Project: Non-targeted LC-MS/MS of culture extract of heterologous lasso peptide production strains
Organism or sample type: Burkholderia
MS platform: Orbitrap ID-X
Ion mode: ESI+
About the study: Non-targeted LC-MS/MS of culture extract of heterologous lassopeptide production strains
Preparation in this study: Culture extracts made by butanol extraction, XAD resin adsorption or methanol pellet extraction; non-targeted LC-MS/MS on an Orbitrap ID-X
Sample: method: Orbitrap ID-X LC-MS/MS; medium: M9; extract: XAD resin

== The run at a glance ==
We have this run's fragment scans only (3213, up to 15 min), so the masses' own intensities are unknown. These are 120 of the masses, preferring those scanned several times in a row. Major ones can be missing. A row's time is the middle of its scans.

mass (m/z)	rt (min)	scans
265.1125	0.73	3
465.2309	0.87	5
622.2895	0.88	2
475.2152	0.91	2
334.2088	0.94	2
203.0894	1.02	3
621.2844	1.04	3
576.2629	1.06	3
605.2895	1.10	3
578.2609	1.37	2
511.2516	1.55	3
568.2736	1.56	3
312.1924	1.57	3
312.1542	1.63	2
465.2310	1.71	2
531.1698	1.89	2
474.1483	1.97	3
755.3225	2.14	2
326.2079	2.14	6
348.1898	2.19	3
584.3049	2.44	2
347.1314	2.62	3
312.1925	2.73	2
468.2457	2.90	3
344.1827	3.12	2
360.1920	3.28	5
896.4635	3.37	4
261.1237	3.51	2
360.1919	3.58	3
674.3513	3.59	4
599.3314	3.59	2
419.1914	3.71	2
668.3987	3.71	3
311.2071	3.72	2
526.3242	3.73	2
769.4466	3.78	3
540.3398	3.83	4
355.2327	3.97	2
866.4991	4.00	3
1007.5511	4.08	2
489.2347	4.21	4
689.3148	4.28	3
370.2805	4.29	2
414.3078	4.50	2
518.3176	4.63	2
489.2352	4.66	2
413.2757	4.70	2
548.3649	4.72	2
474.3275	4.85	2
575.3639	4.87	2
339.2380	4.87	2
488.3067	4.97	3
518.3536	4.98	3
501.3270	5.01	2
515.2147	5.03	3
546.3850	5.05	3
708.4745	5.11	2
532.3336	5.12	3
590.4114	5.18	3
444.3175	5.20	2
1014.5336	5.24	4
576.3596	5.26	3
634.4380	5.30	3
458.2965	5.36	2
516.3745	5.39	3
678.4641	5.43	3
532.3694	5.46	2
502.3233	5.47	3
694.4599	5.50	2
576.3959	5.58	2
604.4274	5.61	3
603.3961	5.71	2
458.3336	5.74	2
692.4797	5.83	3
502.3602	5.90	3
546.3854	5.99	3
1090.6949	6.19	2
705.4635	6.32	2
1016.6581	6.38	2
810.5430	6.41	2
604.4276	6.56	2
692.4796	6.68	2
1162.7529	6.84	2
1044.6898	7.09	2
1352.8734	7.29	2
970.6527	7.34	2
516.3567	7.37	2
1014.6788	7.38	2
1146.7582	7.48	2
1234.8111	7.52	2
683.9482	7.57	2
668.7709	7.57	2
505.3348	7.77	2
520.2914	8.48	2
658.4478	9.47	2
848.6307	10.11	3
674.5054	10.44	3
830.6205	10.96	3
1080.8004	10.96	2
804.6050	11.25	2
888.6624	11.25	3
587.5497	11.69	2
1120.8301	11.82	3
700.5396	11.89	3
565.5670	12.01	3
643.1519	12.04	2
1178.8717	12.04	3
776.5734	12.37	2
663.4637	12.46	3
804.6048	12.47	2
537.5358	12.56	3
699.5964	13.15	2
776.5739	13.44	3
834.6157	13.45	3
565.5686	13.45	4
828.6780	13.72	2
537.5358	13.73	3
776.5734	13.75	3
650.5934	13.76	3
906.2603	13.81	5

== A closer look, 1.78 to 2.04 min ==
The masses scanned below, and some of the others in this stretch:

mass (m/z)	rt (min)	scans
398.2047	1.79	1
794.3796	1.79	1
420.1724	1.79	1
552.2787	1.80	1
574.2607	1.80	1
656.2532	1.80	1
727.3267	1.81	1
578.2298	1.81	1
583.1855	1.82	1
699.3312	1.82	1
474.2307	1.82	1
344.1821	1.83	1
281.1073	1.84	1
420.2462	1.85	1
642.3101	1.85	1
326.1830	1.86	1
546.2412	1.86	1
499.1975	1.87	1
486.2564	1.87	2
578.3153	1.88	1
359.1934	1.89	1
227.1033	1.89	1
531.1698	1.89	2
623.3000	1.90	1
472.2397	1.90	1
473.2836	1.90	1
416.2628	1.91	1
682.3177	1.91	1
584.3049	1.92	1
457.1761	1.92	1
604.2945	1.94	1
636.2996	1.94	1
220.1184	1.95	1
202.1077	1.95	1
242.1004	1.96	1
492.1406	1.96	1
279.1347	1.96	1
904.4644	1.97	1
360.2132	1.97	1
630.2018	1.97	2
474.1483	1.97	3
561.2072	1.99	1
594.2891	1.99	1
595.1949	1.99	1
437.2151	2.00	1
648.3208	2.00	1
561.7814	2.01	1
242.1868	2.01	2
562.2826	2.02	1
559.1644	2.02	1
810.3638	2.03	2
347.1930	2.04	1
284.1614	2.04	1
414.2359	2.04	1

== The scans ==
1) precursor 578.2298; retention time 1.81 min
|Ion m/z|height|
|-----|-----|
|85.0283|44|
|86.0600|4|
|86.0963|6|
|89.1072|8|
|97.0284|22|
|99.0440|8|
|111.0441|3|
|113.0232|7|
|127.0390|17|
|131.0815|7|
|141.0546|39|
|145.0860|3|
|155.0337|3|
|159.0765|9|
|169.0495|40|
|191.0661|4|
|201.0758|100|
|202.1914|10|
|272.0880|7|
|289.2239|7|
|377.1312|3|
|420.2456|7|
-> Likely formula C21H36O17 ([M+NH4]+, ion C21H40NO17+). Estimated probability 1.00.
Peak assignments: 85.0283 C4H5O2+; 97.0284 C5H5O2+; 99.0440 C5H7O2+; 113.0232 C5H5O3+; 127.0390 C6H7O3+; 141.0546 C7H9O3+; 169.0495 C8H9O4+; 201.0758 C9H13O5+

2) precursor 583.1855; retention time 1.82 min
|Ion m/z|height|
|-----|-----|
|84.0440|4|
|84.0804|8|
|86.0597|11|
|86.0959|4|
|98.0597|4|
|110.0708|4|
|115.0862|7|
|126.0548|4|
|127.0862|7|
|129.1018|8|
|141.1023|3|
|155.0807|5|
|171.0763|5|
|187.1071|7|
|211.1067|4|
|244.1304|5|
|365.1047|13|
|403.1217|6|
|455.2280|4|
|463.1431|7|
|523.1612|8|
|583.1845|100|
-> Comes out with scan 1, and the two masses fit one molecule, C21H36O17, as [M+NH4]+ there and [M+Na]+ here. From this scan alone: Neutral losses: C6H12O6 to 403.1217. Fragments with one fitting formula: 171.0763 C7H11N2O3+, 141.1023 C7H13N2O+, 129.1018 C6H13N2O+, 127.0862 C6H11N2O+, 126.0548 C6H8NO2+, 115.0862 C5H11N2O+, 110.0708 C5H8N3+, 98.0597 C5H8NO+, 86.0959 C5H12N+, 86.0597 C4H8NO+, 84.0804 C5H10N+, 84.0440 C4H6NO+. Often a marker: 110.0708 (histidine immonium), 86.0959 (leucine or isoleucine immonium), 84.0804 (lysine or pipecolate immonium); isomers are possible. Formula: undetermined. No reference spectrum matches.

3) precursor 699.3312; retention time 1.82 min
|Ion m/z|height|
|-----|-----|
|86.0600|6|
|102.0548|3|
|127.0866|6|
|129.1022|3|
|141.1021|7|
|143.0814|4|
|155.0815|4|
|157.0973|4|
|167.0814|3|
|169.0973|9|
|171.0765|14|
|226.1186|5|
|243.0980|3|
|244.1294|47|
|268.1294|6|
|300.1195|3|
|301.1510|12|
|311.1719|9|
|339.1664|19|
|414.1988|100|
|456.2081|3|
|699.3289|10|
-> Tentative composition C29H47N8O12+. This ion alone may not settle the call. Estimated probability 0.63.
Peak assignments: 86.0600 C4H8NO+; 127.0866 C6H11N2O+; 141.1021 C7H13N2O+; 155.0815 C7H11N2O2+; 169.0973 C8H13N2O2+; 171.0765 C7H11N2O3+; 226.1186 C10H16N3O3+; 244.1294 C10H18N3O4+; 268.1294 C12H18N3O4+; 339.1664 C15H23N4O5+; 414.1988 C17H28N5O7+; 699.3289 C29H47N8O12+ precursor

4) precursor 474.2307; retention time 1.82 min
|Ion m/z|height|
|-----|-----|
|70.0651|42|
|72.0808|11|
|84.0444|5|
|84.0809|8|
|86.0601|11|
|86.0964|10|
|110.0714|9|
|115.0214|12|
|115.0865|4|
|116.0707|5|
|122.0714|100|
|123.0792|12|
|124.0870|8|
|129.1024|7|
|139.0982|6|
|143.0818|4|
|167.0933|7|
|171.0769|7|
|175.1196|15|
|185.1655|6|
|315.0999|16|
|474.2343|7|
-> Fragments with one fitting formula: 171.0769 C7H11N2O3+, 139.0982 C6H11N4+, 129.1024 C6H13N2O+, 124.0870 C6H10N3+, 122.0714 C6H8N3+, 110.0714 C5H8N3+, 86.0964 C5H12N+, 86.0601 C4H8NO+, 84.0809 C5H10N+, 84.0444 C4H6NO+, 72.0808 C4H10N+, 70.0651 C4H8N+. Often a marker: 70.0651 (proline immonium); isomers are possible. Formula: undetermined. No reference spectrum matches.

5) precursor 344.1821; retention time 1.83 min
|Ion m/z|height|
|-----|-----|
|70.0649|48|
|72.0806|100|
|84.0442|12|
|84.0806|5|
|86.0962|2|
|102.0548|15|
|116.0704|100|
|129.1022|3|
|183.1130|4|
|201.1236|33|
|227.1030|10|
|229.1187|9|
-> Likely formula C15H25N3O6 ([M+H]+, ion C15H26N3O6+). Estimated probability 1.00.
Candidates for C15H25N3O6 [M+H]+, with the chance of each: Val-Glu-Pro, CC(C)C(N)C(=O)NC(CCC(=O)O)C(=O)N1CCCC1C(=O)O: 0.38; Glu-Val-Pro, CC(C)C(NC(=O)C(N)CCC(=O)O)C(=O)N1CCCC1C(=O)O: 0.11; something else: 0.51
Peak assignments: 70.0649 C4H8N+; 72.0806 C4H10N+; 84.0442 C4H6NO+; 84.0806 C5H10N+; 102.0548 C4H8NO2+; 116.0704 C5H10NO2+; 201.1236 C9H17N2O3+; 227.1030 C10H15N2O4+; 229.1187 C10H17N2O4+

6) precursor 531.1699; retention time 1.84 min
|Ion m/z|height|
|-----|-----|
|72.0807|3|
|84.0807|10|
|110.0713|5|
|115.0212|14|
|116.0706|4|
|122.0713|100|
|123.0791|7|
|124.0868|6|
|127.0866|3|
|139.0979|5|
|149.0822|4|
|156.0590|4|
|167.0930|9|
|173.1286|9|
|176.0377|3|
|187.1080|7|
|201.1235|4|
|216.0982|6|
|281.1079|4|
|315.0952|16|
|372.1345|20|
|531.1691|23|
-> Fragments with one fitting formula: 173.1286 C8H17N2O2+, 167.0930 C7H11N4O+, 139.0979 C6H11N4+, 124.0868 C6H10N3+, 122.0713 C6H8N3+, 110.0713 C5H8N3+, 84.0807 C5H10N+. Formula: undetermined. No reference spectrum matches.

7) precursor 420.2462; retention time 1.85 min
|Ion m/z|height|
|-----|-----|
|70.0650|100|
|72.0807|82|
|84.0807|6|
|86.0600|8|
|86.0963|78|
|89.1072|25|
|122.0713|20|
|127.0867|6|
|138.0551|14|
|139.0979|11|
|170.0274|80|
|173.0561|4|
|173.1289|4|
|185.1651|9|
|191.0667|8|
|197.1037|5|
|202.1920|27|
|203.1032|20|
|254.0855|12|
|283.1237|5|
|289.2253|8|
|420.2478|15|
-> Likely formula C17H33N5O7 ([M+H]+, ion C17H34N5O7+). Estimated probability 0.93.
Peak assignments: 70.0650 C4H8N+; 72.0807 C4H10N+; 84.0807 C5H10N+; 86.0600 C4H8NO+; 86.0963 C5H12N+; 89.1072 C4H13N2+; 122.0713 C6H8N3+; 127.0867 C6H11N2O+; 138.0551 C7H8NO2+; 139.0979 C6H11N4+; 173.0561 C6H9N2O4+; 173.1289 C8H17N2O2+; 185.1651 C10H21N2O+; 191.0667 C6H11N2O5+; 197.1037 C8H13N4O2+; 202.1920 C10H24N3O+; 203.1032 C8H15N2O4+; 420.2478 C17H34N5O7+ precursor

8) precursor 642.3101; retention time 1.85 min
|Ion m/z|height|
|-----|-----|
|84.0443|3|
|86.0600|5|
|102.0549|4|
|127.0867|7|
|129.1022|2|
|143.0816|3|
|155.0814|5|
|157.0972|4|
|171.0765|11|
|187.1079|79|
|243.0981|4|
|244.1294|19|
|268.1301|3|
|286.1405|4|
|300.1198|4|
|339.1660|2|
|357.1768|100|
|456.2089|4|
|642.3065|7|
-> Likely formula C27H43N7O11 ([M+H]+, ion C27H44N7O11+). Estimated probability 0.93.
Peak assignments: 86.0600 C4H8NO+; 127.0867 C6H11N2O+; 155.0814 C7H11N2O2+; 171.0765 C7H11N2O3+; 187.1079 C8H15N2O3+; 244.1294 C10H18N3O4+; 642.3065 C27H44N7O11+ precursor

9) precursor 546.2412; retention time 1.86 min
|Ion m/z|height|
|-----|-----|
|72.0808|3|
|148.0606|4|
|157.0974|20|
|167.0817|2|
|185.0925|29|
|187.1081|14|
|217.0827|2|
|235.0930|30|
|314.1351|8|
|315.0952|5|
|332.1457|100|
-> Likely formula C22H35N5O11 ([M+H]+, ion C22H36N5O11+). Estimated probability 0.98.
Candidates for C22H35N5O11 [M+H]+, with the chance of each: CC(C)C(NC(=O)C(N)CC(=O)O)C(=O)N1CCCC1C(=O)NC(CO)C(=O)NC(CCC(=O)O)C(=O)O (in silico): 0.22; something else: 0.78
Peak assignments: 148.0606 C5H10NO4+; 157.0974 C7H13N2O2+; 185.0925 C8H13N2O3+; 187.1081 C8H15N2O3+; 235.0930 C8H15N2O6+; 314.1351 C13H20N3O6+; 332.1457 C13H22N3O7+

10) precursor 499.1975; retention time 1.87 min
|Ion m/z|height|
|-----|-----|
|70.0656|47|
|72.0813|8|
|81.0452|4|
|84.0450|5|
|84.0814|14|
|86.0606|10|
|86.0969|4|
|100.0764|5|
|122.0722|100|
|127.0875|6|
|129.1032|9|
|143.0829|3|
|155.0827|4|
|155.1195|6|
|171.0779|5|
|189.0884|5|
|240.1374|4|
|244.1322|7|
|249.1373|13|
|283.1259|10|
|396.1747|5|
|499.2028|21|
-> Fragments with one fitting formula: 72.0813 C4H10N+, 70.0656 C4H8N+. Often a marker: 70.0656 (proline immonium); isomers are possible. Formula: undetermined. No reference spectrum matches.

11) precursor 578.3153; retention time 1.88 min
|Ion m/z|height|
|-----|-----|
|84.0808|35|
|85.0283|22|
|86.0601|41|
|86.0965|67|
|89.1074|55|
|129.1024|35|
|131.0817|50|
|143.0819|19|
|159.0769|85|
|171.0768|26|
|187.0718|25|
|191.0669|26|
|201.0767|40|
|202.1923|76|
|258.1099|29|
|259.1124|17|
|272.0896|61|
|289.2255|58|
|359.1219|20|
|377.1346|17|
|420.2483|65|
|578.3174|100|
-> Tentative composition C23H44N7O10+. Estimated probability 0.56.
Peak assignments: 84.0808 C5H10N+; 85.0283 C4H5O2+; 86.0601 C4H8NO+; 86.0965 C5H12N+; 89.1074 C4H13N2+; 129.1024 C6H13N2O+; 131.0817 C5H11N2O2+; 143.0819 C6H11N2O2+; 159.0769 C6H11N2O3+; 171.0768 C7H11N2O3+; 202.1923 C10H24N3O+; 258.1099 C11H12N7O+; 272.0896 C11H10N7O2+; 359.1219 C15H21NO9+•; 578.3174 C23H44N7O10+ precursor

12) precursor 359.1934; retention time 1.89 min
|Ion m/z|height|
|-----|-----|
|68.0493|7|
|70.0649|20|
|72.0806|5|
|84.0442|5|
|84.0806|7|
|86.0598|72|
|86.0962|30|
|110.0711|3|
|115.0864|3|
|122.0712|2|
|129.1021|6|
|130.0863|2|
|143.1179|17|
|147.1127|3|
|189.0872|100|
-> Likely formula C15H26N4O6 ([M+H]+, ion C15H27N4O6+). Estimated probability 0.96.
Candidates for C15H26N4O6 [M+H]+, with the chance of each: CC(C)CC(NC(=O)CN)C(=O)N1CC(O)CC1C(=O)NCC(=O)O (in silico): 0.10; CCC(C)C(NC(=O)CN)C(=O)N1CC(O)CC1C(=O)NCC(=O)O (in silico): 0.04; something else: 0.86
Peak assignments: 68.0493 C4H6N+; 70.0649 C4H8N+; 72.0806 C4H10N+; 84.0442 C4H6NO+; 84.0806 C5H10N+; 86.0598 C4H8NO+; 86.0962 C5H12N+; 129.1021 C6H13N2O+; 143.1179 C7H15N2O+; 189.0872 C7H13N2O4+

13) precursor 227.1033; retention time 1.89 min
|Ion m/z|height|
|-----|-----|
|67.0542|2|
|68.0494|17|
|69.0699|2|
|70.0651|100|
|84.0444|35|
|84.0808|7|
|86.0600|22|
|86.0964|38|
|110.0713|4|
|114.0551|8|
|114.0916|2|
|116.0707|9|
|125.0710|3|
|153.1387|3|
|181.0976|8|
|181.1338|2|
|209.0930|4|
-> Likely formula C10H14N2O4 ([M+H]+, ion C10H15N2O4+). Estimated probability 0.85. Class: Carboxylic acids and derivatives.
Peak assignments: 68.0494 C4H6N+; 70.0651 C4H8N+; 84.0444 C4H6NO+; 84.0808 C5H10N+; 86.0600 C4H8NO+; 86.0964 C5H12N+; 114.0551 C5H8NO2+; 116.0707 C5H10NO2+; 181.0976 C9H13N2O2+ (CH2O2 lost); 209.0930 C10H13N2O3+ (H2O lost)

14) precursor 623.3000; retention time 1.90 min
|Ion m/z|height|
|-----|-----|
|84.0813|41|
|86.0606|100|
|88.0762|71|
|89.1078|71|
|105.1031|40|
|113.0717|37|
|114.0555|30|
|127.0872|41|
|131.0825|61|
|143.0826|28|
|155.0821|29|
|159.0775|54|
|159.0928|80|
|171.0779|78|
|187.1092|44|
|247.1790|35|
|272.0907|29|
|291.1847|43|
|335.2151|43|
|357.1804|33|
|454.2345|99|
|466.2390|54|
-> Likely formula C23H42N8O12 ([M+H]+, ion C23H43N8O12+). A better scan would help confirm this. Estimated probability 0.88.
Candidates for C23H42N8O12 [M+H]+, with the chance of each: Malleobactin X, NCCCCNC(=O)C(CCCN(O)C=O)NC(=O)C(CO)NC(=O)C(NC(=O)C(N)CCCN(O)C=O)C(O)C(=O)O: 0.15; Malleobactin B, NCCCCNC(=O)C(CCCN(O)C=O)NC(=O)C(CO)NC(=O)C(NC(=O)C(CCCNO)NC=O)C(O)C(=O)O: 0.12; something else: 0.73
Peak assignments: 84.0813 C5H10N+; 86.0606 C4H8NO+; 88.0762 C4H10NO+; 89.1078 C4H13N2+; 105.1031 C4H13N2O+; 113.0717 C5H9N2O+; 114.0555 C5H8NO2+; 127.0872 C6H11N2O+; 131.0825 C5H11N2O2+; 155.0821 C7H11N2O2+; 247.1790 C13H21N5+•; 272.0907 C13H12N4O3+•; 335.2151 C11H27N8O4+; 466.2390 C19H36N3O10+

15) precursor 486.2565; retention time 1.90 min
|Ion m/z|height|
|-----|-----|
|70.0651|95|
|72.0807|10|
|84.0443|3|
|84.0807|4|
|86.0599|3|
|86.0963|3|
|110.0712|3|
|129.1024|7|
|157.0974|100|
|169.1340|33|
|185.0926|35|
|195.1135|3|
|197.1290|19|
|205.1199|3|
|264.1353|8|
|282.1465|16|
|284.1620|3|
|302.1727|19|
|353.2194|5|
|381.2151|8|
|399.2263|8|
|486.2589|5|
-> Likely formula C21H35N5O8 ([M+H]+, ion C21H36N5O8+). A better scan would help confirm this. Estimated probability 0.92.
Peak assignments: 70.0651 C4H8N+; 72.0807 C4H10N+; 129.1024 C6H13N2O+; 157.0974 C7H13N2O2+; 169.1340 C9H17N2O+; 185.0926 C8H13N2O3+; 197.1290 C10H17N2O2+; 282.1465 C15H22O5+•; 486.2589 C21H36N5O8+ precursor

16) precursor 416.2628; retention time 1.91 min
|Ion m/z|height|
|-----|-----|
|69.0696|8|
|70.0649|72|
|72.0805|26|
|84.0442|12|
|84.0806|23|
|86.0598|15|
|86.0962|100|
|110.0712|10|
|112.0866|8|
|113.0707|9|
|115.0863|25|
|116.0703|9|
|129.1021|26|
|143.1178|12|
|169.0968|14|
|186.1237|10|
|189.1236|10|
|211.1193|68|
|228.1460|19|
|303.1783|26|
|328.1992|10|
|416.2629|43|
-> Fragments with one fitting formula: 169.0968 C8H13N2O2+, 143.1178 C7H15N2O+, 129.1021 C6H13N2O+, 116.0703 C5H10NO2+, 115.0863 C5H11N2O+, 113.0707 C5H9N2O+, 112.0866 C5H10N3+, 110.0712 C5H8N3+, 86.0962 C5H12N+, 86.0598 C4H8NO+, 84.0806 C5H10N+, 84.0442 C4H6NO+, 72.0805 C4H10N+, 70.0649 C4H8N+, 69.0696 C5H9+. Often a marker: 86.0962 (leucine or isoleucine immonium), 84.0806 (lysine or pipecolate immonium), 70.0649 (proline immonium); isomers are possible. Formula: undetermined. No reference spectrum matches.

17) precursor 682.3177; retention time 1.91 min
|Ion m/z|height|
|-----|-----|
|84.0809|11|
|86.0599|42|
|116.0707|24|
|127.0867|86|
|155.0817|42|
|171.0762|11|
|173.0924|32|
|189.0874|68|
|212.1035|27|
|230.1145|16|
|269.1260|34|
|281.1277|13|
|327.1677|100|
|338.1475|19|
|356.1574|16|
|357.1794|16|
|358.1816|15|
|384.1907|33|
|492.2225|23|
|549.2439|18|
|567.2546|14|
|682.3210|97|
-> Fragments with one fitting formula: 173.0924 C7H13N2O3+, 171.0762 C7H11N2O3+, 155.0817 C7H11N2O2+, 127.0867 C6H11N2O+, 116.0707 C5H10NO2+, 86.0599 C4H8NO+, 84.0809 C5H10N+. Formula: undetermined. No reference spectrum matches.

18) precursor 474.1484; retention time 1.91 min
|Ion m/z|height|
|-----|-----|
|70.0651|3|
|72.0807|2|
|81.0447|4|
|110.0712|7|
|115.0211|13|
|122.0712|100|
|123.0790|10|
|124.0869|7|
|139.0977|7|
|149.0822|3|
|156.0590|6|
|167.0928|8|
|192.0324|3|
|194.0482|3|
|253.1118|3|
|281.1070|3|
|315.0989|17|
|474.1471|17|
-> Fragments with one fitting formula: 167.0928 C7H11N4O+, 139.0977 C6H11N4+, 124.0869 C6H10N3+, 122.0712 C6H8N3+, 110.0712 C5H8N3+. Ranked ion formulas (unconfirmed): C21H25ClN7O2S+, score 0.28. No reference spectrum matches.

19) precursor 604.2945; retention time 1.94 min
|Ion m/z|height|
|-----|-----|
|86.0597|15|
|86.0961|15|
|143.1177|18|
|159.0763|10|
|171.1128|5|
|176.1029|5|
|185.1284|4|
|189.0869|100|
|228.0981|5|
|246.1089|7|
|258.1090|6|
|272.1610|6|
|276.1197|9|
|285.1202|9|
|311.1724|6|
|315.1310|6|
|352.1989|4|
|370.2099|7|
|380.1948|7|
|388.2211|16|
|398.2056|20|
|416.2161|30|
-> Fragments with one fitting formula: 171.1128 C8H15N2O2+, 159.0763 C6H11N2O3+, 143.1177 C7H15N2O+, 86.0961 C5H12N+, 86.0597 C4H8NO+. Formula: undetermined. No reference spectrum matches.

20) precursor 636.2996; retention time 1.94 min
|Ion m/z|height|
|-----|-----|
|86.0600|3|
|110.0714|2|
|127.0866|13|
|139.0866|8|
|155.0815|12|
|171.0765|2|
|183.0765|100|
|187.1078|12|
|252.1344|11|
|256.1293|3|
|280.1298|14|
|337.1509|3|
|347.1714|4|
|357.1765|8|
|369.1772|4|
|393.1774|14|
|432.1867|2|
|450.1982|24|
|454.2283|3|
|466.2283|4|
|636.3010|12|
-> Fragments with one fitting formula: 155.0815 C7H11N2O2+, 139.0866 C7H11N2O+, 127.0866 C6H11N2O+. Ranked ion formulas (unconfirmed): C28H42N7O10+, score 0.10. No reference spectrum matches.

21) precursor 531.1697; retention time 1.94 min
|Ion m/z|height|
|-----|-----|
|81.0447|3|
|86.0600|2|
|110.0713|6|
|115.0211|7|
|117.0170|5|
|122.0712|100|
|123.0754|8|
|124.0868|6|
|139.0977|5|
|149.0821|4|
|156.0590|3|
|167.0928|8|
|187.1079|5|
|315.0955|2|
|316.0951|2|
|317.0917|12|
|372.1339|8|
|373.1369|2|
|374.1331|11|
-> Fragments with one fitting formula: 167.0928 C7H11N4O+, 124.0868 C6H10N3+, 122.0712 C6H8N3+, 110.0713 C5H8N3+. Ranked ion formulas (unconfirmed): C20H31N6O7S2+, score 0.10. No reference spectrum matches.

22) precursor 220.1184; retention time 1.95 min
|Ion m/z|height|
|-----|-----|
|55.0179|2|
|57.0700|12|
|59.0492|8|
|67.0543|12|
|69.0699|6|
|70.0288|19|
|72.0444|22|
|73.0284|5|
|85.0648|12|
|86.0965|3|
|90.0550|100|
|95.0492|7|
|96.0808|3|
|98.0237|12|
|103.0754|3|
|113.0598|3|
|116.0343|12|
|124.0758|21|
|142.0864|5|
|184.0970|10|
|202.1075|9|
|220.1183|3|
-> pantothenic acid, C9H17NO5, [M+H]+, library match (level 2). SMILES C(CNC(=O)C(O)C(C)(C)CO)C(=O)O.
Peak assignments: 55.0179 C3H3O+; 57.0700 C4H9+; 59.0492 C3H7O+; 67.0543 C5H7+; 69.0699 C5H9+; 70.0288 C3H4NO+; 72.0444 C3H6NO+; 73.0284 C3H5O2+; 85.0648 C5H9O+; 86.0965 C5H12N+; 90.0550 C3H8NO2+; 95.0492 C6H7O+; 96.0808 C6H10N+; 98.0237 C4H4NO2+; 103.0754 C5H11O2+ (*C(O)C(C)(C)CO); 113.0598 C6H9O2+; 116.0343 C4H6NO3+ (*C(=O)NCCC(=O)O); 124.0758 C7H10NO+; 142.0864 C7H12NO2+ (C2H6O3 lost); 184.0970 C9H14NO3+ (2 H2O lost); 202.1075 C9H16NO4+ (H2O lost); 220.1183 C9H18NO5+ precursor

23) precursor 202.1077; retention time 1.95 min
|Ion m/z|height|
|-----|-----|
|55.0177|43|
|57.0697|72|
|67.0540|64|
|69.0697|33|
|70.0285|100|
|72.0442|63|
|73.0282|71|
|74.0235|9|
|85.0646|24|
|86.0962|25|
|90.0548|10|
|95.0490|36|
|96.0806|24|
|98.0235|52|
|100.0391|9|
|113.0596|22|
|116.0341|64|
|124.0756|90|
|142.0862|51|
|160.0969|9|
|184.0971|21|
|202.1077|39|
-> Appears at about the same time as scan 22, and together they fit one molecule, C9H17NO5, as [M+H]+ there and [M+H-H2O]+ here. That would make the ion C9H16NO4+.
Peak assignments: 55.0177 C3H3O+; 57.0697 C4H9+; 67.0540 C5H7+; 69.0697 C5H9+; 70.0285 C3H4NO+; 72.0442 C3H6NO+; 73.0282 C3H5O2+; 74.0235 C2H4NO2+; 85.0646 C5H9O+; 86.0962 C5H12N+; 90.0548 C3H8NO2+; 95.0490 C6H7O+; 96.0806 C6H10N+; 98.0235 C4H4NO2+; 100.0391 C4H6NO2+; 113.0596 C6H9O2+ (C3H7NO2 lost); 116.0341 C4H6NO3+ (C5H10O lost); 124.0756 C7H10NO+ (C2H6O3 lost); 142.0862 C7H12NO2+ (C2H4O2 lost); 160.0969 C7H14NO3+ (C2H2O lost); 184.0971 C9H14NO3+ (H2O lost); 202.1077 C9H16NO4+ precursor

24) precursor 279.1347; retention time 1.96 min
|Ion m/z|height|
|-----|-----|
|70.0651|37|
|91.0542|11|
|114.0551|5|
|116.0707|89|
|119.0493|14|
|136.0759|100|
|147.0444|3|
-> Level 2: tyrosyl-proline | C14H18N2O4 | [M+H]+ | NC(Cc1ccc(O)cc1)C(=O)N1CCCC1C(=O)O.
Peak assignments: 70.0651 C4H8N+ pyrrolinium (proline/pyrrolidine immonium); 91.0542 C7H7+ benzyl/tropylium; 114.0551 C5H8NO2+ (*N1CCCC1C(=O)O); 116.0707 C5H10NO2+ (*N1CCCC1C(=O)O); 119.0493 C8H7O+; 136.0759 C8H10NO+ tyrosine immonium; 147.0444 C9H7O2+

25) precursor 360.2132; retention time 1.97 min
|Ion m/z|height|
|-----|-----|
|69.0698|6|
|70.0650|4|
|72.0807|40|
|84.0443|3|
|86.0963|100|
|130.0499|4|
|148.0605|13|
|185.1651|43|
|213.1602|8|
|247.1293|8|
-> Likely formula C16H29N3O6 ([M+H]+, ion C16H30N3O6+). Estimated probability 1.00.
Candidates for C16H29N3O6 [M+H]+, with the chance of each: Ile-Val-Glu, CCC(C)C(N)C(=O)NC(C(=O)NC(CCC(=O)O)C(=O)O)C(C)C: 0.48; Leu-Val-Glu, CC(C)CC(N)C(=O)NC(C(=O)NC(CCC(=O)O)C(=O)O)C(C)C: 0.06; Val-Ile-Glu, CCC(C)C(NC(=O)C(N)C(C)C)C(=O)NC(CCC(=O)O)C(=O)O: 0.04; something else: 0.42
Peak assignments: 69.0698 C5H9+; 70.0650 C4H8N+; 72.0807 C4H10N+; 86.0963 C5H12N+; 148.0605 C5H10NO4+; 185.1651 C10H21N2O+; 213.1602 C11H21N2O2+; 247.1293 C10H19N2O5+

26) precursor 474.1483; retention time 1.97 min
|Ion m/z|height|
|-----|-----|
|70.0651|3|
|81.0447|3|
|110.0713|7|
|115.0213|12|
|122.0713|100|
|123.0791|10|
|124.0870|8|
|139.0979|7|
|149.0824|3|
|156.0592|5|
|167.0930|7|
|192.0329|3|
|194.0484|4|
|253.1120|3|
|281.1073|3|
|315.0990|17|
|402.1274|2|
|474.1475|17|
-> Fragments with one fitting formula: 167.0930 C7H11N4O+, 139.0979 C6H11N4+, 124.0870 C6H10N3+, 122.0713 C6H8N3+, 110.0713 C5H8N3+. Ranked ion formulas (unconfirmed): C21H25ClN7O2S+, score 0.22. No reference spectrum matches.

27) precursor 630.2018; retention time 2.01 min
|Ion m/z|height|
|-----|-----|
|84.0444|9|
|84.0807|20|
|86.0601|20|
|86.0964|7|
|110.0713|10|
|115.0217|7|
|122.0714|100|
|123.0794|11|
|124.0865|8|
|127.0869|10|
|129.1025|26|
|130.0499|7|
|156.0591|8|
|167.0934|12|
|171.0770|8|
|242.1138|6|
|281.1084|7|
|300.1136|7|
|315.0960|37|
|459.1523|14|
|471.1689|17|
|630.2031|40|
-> Fragments with one fitting formula: 171.0770 C7H11N2O3+, 130.0499 C5H8NO3+, 129.1025 C6H13N2O+, 127.0869 C6H11N2O+, 124.0865 C6H10N3+, 122.0714 C6H8N3+, 110.0713 C5H8N3+, 86.0964 C5H12N+, 86.0601 C4H8NO+, 84.0807 C5H10N+, 84.0444 C4H6NO+. Often a marker: 84.0807 (lysine or pipecolate immonium); isomers are possible. Formula: undetermined. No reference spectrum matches.

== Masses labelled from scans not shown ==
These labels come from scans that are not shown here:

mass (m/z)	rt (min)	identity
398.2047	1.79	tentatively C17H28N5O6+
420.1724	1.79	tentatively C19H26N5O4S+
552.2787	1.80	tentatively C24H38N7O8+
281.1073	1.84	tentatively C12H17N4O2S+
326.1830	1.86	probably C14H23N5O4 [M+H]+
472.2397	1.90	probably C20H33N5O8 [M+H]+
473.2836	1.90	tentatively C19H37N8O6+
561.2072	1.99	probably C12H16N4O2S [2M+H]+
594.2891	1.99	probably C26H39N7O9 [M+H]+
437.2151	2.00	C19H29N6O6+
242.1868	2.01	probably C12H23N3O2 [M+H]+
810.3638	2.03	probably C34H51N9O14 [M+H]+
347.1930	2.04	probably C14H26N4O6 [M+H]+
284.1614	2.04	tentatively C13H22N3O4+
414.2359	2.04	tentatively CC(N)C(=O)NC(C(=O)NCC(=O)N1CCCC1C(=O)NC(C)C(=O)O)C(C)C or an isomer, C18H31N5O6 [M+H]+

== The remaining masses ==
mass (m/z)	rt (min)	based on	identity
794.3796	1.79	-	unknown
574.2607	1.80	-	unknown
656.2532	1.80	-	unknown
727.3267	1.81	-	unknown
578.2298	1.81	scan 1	probably C21H36O17 [M+NH4]+
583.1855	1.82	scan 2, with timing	probably [M+Na]+ of the molecule that gives 578.2298 (C21H36O17)
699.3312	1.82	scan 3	tentatively C29H47N8O12+
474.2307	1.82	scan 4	unknown
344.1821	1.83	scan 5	probably C15H25N3O6 [M+H]+
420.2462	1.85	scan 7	probably C17H33N5O7 [M+H]+
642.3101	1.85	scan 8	probably C27H43N7O11 [M+H]+
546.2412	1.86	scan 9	probably C22H35N5O11 [M+H]+
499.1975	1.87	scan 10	unknown
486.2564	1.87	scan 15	probably C21H35N5O8 [M+H]+
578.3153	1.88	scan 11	tentatively C23H44N7O10+
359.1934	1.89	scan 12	probably C15H26N4O6 [M+H]+
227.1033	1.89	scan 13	probably C10H14N2O4 [M+H]+
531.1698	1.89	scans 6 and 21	unknown
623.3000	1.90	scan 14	probably C23H42N8O12 [M+H]+
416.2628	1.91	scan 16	unknown
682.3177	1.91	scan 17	unknown
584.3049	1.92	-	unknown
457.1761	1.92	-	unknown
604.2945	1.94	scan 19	unknown
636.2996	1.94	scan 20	unknown
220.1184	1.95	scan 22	putatively pantothenic acid, C9H17NO5 [M+H]+
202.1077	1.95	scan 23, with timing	probably [M+H-H2O]+ of the molecule that gives 220.1184 (putatively pantothenic acid)
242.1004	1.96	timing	probably [M+Na]+ of the molecule that gives 220.1184 (putatively pantothenic acid)
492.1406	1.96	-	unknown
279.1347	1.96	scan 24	putatively tyrosyl-proline, C14H18N2O4 [M+H]+
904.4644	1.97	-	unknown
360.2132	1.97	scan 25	probably C16H29N3O6 [M+H]+
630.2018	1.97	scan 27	unknown
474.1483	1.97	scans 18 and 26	unknown
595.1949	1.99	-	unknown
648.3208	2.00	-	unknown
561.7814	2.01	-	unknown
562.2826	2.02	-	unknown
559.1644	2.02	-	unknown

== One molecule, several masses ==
- At 1.81 min, 2 masses probably come from one molecule, C21H36O17: 578.2298 [M+NH4]+ and 583.1855 [M+Na]+.
- At 1.95 min, 3 masses probably come from one molecule, putatively pantothenic acid (C9H17NO5): 220.1184 [M+H]+, 242.1004 [M+Na]+ and 202.1077 [M+H-H2O]+.